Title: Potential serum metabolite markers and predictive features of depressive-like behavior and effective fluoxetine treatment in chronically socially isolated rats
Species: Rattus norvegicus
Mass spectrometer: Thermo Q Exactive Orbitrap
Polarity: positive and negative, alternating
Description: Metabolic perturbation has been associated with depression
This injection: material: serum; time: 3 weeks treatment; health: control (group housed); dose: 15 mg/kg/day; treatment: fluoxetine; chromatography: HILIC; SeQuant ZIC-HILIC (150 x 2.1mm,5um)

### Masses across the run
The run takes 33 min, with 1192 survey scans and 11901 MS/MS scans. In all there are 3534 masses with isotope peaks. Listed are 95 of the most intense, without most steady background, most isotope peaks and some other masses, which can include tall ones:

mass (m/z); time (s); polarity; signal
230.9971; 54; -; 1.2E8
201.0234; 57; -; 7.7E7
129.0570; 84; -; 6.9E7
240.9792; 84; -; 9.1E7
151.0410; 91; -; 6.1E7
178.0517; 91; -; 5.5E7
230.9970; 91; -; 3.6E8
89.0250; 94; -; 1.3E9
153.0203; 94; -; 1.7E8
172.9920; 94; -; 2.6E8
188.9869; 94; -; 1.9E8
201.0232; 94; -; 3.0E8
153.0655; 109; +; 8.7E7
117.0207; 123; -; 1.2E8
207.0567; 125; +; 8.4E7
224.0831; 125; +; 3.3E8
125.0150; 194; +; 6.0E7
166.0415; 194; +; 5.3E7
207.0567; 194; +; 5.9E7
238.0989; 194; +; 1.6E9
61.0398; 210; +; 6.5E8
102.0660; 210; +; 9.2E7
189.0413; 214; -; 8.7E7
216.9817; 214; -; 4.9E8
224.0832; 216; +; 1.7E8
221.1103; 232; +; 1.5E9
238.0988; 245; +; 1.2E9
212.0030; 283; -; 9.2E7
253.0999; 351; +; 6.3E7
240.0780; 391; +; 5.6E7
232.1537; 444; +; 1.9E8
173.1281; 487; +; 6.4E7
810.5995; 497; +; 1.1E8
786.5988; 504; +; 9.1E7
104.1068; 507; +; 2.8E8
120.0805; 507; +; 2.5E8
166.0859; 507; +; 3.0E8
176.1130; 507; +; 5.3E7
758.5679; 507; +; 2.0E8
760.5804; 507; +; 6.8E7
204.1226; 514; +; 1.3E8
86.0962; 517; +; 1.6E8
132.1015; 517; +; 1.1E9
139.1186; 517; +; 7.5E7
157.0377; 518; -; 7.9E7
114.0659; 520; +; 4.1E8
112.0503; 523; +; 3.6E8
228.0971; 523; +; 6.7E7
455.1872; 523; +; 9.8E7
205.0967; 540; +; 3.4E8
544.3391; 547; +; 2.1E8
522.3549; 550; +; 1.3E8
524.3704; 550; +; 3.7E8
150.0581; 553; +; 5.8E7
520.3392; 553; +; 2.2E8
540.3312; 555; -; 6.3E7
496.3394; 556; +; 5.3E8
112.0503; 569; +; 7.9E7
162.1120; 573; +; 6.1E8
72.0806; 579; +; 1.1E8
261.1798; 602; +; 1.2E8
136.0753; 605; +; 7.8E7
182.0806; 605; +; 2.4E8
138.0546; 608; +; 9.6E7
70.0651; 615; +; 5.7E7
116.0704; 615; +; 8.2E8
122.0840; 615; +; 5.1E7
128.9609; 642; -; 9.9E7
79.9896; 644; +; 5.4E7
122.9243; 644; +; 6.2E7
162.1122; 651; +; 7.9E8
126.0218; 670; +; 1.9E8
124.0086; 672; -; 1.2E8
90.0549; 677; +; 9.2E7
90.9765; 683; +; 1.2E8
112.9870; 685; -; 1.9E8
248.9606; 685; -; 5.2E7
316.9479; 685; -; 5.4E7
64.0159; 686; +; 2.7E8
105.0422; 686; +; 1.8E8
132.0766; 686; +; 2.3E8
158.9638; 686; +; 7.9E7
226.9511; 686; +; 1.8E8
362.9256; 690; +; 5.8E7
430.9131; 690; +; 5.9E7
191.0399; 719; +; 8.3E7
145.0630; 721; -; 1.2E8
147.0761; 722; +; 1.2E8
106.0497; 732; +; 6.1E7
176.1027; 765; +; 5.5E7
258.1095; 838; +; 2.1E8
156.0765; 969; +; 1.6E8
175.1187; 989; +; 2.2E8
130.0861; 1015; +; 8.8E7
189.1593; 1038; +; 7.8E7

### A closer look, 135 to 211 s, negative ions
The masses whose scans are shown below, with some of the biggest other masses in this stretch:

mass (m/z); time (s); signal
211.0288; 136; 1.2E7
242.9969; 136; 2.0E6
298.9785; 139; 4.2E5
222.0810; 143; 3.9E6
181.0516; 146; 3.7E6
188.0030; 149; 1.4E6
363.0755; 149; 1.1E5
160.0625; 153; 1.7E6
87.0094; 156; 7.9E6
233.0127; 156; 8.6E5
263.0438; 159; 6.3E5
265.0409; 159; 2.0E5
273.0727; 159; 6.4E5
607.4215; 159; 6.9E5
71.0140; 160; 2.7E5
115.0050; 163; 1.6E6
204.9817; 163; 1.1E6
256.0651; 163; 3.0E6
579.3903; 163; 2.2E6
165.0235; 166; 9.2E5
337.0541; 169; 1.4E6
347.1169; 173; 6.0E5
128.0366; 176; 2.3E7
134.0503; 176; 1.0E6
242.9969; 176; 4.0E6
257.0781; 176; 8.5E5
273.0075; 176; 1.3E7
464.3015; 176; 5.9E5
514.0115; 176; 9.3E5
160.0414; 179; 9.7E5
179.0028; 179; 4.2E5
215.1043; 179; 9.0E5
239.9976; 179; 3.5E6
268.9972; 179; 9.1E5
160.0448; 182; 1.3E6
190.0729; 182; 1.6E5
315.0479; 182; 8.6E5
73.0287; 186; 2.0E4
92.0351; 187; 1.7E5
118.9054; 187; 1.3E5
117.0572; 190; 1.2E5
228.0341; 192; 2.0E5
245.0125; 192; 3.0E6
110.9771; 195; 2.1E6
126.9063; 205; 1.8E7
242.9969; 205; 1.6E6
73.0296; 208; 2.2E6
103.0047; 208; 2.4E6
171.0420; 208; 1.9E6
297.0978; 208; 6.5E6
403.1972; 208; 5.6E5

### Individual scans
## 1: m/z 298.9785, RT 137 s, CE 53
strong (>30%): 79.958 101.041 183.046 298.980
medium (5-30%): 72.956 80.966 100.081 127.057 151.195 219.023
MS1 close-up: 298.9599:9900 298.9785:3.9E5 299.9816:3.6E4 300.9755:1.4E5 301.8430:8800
Best ion formula, uncertain: C12H8ClO5S-. Likely class: Organic sulfuric acids and derivatives.
Annotated peaks:
  80.966 = HO3S-
  101.041 = C8H5-
  183.046 = C12H7O2-
  219.023 = C12H8ClO2- (SO3 lost)
  298.980 = C12H8ClO5S- (precursor)

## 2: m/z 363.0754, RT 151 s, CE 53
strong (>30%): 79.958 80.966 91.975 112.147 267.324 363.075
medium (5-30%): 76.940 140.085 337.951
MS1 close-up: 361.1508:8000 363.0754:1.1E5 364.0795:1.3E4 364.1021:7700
Reads as inorganic or metal-containing ion.

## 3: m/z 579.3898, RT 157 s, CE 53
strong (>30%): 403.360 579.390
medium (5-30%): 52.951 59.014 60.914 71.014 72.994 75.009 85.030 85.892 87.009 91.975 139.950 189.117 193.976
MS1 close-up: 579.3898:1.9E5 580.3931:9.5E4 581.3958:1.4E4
Likely formula C33H56O8 ([M-H]-, ion C33H55O8-). This scan alone may not settle the call.
Annotated peaks:
  59.014 = C2H3O2-
  71.014 = C3H3O2-
  72.994 = C2HO3-
  75.009 = C2H3O3-
  85.030 = C4H5O2-
  87.009 = C3H3O3-
  403.360 = C27H47O2-
  579.390 = C33H55O8- (precursor)
Candidates for C33H56O8 [M-H]-, with the chance of each:
  CCCCCCCCCCCCCCCCCCCCCc1cc(O)cc(OC2OC(C(=O)O)C(O)C(O)C2O)c1 (in silico): 0.15
  something else: 0.85

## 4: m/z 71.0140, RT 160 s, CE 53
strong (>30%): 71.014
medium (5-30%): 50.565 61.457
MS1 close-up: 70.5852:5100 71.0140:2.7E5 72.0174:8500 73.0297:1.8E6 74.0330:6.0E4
Best ion formula, uncertain: C3H3O2-. Possibly formed in the source.

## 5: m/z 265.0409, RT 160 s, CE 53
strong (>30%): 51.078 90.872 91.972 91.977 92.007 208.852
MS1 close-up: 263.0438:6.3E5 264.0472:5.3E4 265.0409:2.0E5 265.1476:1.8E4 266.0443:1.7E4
Reads as inorganic or metal-containing ion.

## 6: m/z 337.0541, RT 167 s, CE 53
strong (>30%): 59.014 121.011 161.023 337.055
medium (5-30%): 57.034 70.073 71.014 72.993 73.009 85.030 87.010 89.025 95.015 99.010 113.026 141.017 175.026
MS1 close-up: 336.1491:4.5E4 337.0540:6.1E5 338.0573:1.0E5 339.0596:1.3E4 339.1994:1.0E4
Likely formula C13H13F3O7 ([M-H]-, ion C13H12F3O7-).
Annotated peaks:
  57.034 = C3H5O-
  59.014 = C2H3O2-
  71.014 = C3H3O2-
  72.993 = C2HO3-
  85.030 = C4H5O2-
  87.010 = C3H3O3-
  89.025 = C3H5O3-
  113.026 = C2H6FO4-
  121.011 = C4H3F2O2-
  141.017 = C4H4F3O2-
  161.023 = C7H4F3O-
  337.055 = C13H12F3O7- (precursor)
Candidates for C13H13F3O7 [M-H]-, with the chance of each:
  O=C(O)C1OC(Oc2cccc(C(F)(F)F)c2)C(O)C(O)C1O (in silico): 0.09
  O=C(O)C1OC(Oc2ccc(C(F)(F)F)cc2)C(O)C(O)C1O (in silico): 0.05
  O=C(O)C1OC(Oc2ccccc2C(F)(F)F)C(O)C(O)C1O (in silico): 0.03
  something else: 0.83

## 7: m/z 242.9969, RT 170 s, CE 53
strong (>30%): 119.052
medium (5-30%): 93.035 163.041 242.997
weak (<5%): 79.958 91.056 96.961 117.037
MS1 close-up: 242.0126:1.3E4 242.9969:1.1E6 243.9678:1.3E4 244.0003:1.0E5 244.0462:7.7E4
Likely formula C9H8O6S ([M-H]-, ion C9H7O6S-).

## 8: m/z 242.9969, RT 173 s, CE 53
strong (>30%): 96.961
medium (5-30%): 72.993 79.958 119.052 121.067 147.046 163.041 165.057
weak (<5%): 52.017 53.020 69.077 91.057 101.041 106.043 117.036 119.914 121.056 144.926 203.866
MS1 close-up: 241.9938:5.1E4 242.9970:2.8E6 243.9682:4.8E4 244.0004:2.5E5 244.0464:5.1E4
Likely formula C9H8O6S ([M-H]-, ion C9H7O6S-).
Annotated peaks:
  72.993 = C2HO3-
  96.961 = HO4S-
  147.046 = C9H7O2- (O4S lost)
  163.041 = C9H7O3- (SO3 lost)
Candidates for C9H8O6S [M-H]-, with the chance of each:
  sulfo (E)-3-(2-hydroxyphenyl)prop-2-enoate, O=C(C=Cc1ccccc1O)OS(=O)(=O)O: 0.18
  3-phenyl-2-sulfooxyprop-2-enoic acid, O=C(O)C(=Cc1ccccc1)OS(=O)(=O)O: 0.10
  sulfo (E)-3-(4-hydroxyphenyl)prop-2-enoate, O=C(C=Cc1ccc(O)cc1)OS(=O)(=O)O (in silico): 0.06
  3-Hydroxycinnamate sulfate, O=C(O)C=Cc1cccc(OS(=O)(=O)O)c1: 0.04
  3-(2-sulfooxyphenyl)prop-2-enoic acid, O=C(O)C=Cc1ccccc1OS(=O)(=O)O: 0.03
  something else: 0.59

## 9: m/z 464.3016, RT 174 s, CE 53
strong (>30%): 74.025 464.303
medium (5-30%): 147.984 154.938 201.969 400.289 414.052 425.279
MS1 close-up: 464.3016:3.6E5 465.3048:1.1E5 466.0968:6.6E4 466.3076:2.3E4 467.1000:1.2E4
Best ion formula, uncertain: C26H42NO6-. Likely class: Steroids and steroid derivatives.
Annotated peaks:
  74.025 = C2H4NO2-
  464.303 = C26H42NO6- (precursor)
Candidates for C26H43NO6 [M-H]-, with the chance of each:
  CC(CCC(=O)NCC(=O)O)C1CCC2C3CC(O)C4CC(O)CCC4(C)C3CC(O)C12C: 0.11
  glycohyocholic acid, CC(CCC(=O)NCC(=O)O)C1CCC2C3C(O)C(O)C4CC(O)CCC4(C)C3CCC12C: 0.03
  something else: 0.86

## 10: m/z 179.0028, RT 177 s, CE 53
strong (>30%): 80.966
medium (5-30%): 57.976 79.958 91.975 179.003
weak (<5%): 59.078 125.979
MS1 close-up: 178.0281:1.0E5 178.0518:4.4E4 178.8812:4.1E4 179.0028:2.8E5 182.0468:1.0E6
Reads as inorganic or metal-containing ion.

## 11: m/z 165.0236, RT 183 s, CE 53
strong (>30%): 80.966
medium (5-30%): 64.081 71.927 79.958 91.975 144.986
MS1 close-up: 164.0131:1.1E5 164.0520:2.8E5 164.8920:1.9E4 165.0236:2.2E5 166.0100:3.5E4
Likely formula C5H10O4S ([M-H]-, ion C5H9O4S-).
Annotated peaks:
  80.966 = HO3S- (C5H8O lost)

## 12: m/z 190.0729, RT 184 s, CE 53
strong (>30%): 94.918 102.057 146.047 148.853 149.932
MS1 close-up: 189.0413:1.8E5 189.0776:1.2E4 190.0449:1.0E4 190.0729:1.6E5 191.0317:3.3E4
Best ion formula, uncertain: C8H8N5O-. This scan alone may not settle the call. Much of the strong signal is not assigned to this ion.

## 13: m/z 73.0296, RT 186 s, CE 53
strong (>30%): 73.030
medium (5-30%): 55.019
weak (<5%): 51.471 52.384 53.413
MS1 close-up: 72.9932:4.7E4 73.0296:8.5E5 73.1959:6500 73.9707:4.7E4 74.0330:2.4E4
Best ion formula, uncertain: C3H5O2-. Possibly formed in the source.

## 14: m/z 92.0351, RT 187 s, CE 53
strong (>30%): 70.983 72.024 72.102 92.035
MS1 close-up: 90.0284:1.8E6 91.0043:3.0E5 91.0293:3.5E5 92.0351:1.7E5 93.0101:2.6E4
Best ion formula, uncertain: C2H6NO3-.

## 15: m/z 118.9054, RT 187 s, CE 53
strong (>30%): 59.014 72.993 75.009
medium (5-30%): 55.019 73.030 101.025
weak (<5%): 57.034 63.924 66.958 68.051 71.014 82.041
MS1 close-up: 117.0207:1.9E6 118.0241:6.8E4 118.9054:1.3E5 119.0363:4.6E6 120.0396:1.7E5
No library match. Formula: undetermined. The spectrum may be mixed.

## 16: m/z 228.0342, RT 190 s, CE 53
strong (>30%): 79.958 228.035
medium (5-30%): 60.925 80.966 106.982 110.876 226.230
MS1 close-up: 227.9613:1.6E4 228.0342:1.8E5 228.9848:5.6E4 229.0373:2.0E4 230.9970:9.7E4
Best ion formula, uncertain: C9H10NO4S-.
Annotated peaks:
  80.966 = HO3S-
  228.035 = C9H10NO4S- (precursor)

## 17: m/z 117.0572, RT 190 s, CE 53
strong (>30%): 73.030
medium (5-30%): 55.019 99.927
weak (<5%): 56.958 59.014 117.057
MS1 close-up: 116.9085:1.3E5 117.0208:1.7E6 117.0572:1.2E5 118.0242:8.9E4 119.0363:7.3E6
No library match. Formula: undetermined. The spectrum may be mixed.

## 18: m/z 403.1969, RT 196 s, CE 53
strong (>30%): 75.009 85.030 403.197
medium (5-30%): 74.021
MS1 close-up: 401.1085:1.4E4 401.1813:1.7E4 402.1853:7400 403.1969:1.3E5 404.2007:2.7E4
Best ion formula, uncertain: C19H31O9-.
Annotated peaks:
  75.009 = C2H3O3-
  85.030 = C4H5O2-
  403.197 = C19H31O9- (precursor)

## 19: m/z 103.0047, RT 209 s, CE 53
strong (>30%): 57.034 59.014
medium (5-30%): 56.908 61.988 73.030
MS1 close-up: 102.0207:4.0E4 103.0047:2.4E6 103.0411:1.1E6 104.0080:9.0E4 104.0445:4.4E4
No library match. Formula: undetermined.

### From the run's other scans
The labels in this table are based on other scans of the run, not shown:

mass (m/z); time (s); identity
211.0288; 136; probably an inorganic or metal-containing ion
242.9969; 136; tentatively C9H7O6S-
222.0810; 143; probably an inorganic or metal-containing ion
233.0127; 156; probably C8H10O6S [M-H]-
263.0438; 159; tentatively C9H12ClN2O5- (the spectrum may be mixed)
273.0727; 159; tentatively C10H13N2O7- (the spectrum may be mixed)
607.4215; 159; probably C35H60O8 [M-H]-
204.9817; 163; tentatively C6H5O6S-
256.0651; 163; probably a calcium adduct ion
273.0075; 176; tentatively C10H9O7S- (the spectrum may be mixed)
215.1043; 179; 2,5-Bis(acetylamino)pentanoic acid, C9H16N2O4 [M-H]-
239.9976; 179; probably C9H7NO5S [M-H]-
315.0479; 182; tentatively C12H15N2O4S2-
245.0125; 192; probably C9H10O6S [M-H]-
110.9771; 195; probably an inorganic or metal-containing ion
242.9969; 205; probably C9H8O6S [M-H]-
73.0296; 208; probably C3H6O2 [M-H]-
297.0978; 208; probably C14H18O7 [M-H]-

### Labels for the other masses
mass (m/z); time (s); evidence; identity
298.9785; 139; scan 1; tentatively C12H8ClO5S-
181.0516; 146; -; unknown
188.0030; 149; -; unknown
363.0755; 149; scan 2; probably an inorganic or metal-containing ion
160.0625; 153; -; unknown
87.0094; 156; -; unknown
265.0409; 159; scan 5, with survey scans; probably an isotope peak of 263.0438
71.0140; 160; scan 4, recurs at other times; tentatively C3H3O2- (perhaps background, or a peak's tail)
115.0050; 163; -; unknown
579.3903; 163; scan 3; probably C33H56O8 [M-H]-
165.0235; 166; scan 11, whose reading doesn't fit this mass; unknown
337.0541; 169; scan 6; probably C13H13F3O7 [M-H]-
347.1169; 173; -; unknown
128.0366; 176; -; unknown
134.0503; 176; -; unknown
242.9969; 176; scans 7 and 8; probably C9H8O6S [M-H]-
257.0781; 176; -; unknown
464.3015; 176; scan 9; tentatively C26H42NO6-
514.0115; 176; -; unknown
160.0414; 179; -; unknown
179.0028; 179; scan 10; probably an inorganic or metal-containing ion
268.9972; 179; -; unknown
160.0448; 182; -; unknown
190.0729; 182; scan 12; tentatively C8H8N5O- (the spectrum may be mixed)
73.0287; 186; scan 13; tentatively C3H5O2-
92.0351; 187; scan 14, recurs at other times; tentatively C2H6NO3- (perhaps background, or a peak's tail)
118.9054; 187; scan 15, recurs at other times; unknown (perhaps background, or a peak's tail)
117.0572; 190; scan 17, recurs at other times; unknown (perhaps background, or a peak's tail)
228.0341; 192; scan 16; tentatively C9H10NO4S-
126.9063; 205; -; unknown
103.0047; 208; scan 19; unknown
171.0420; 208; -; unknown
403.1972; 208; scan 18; tentatively C19H31O9-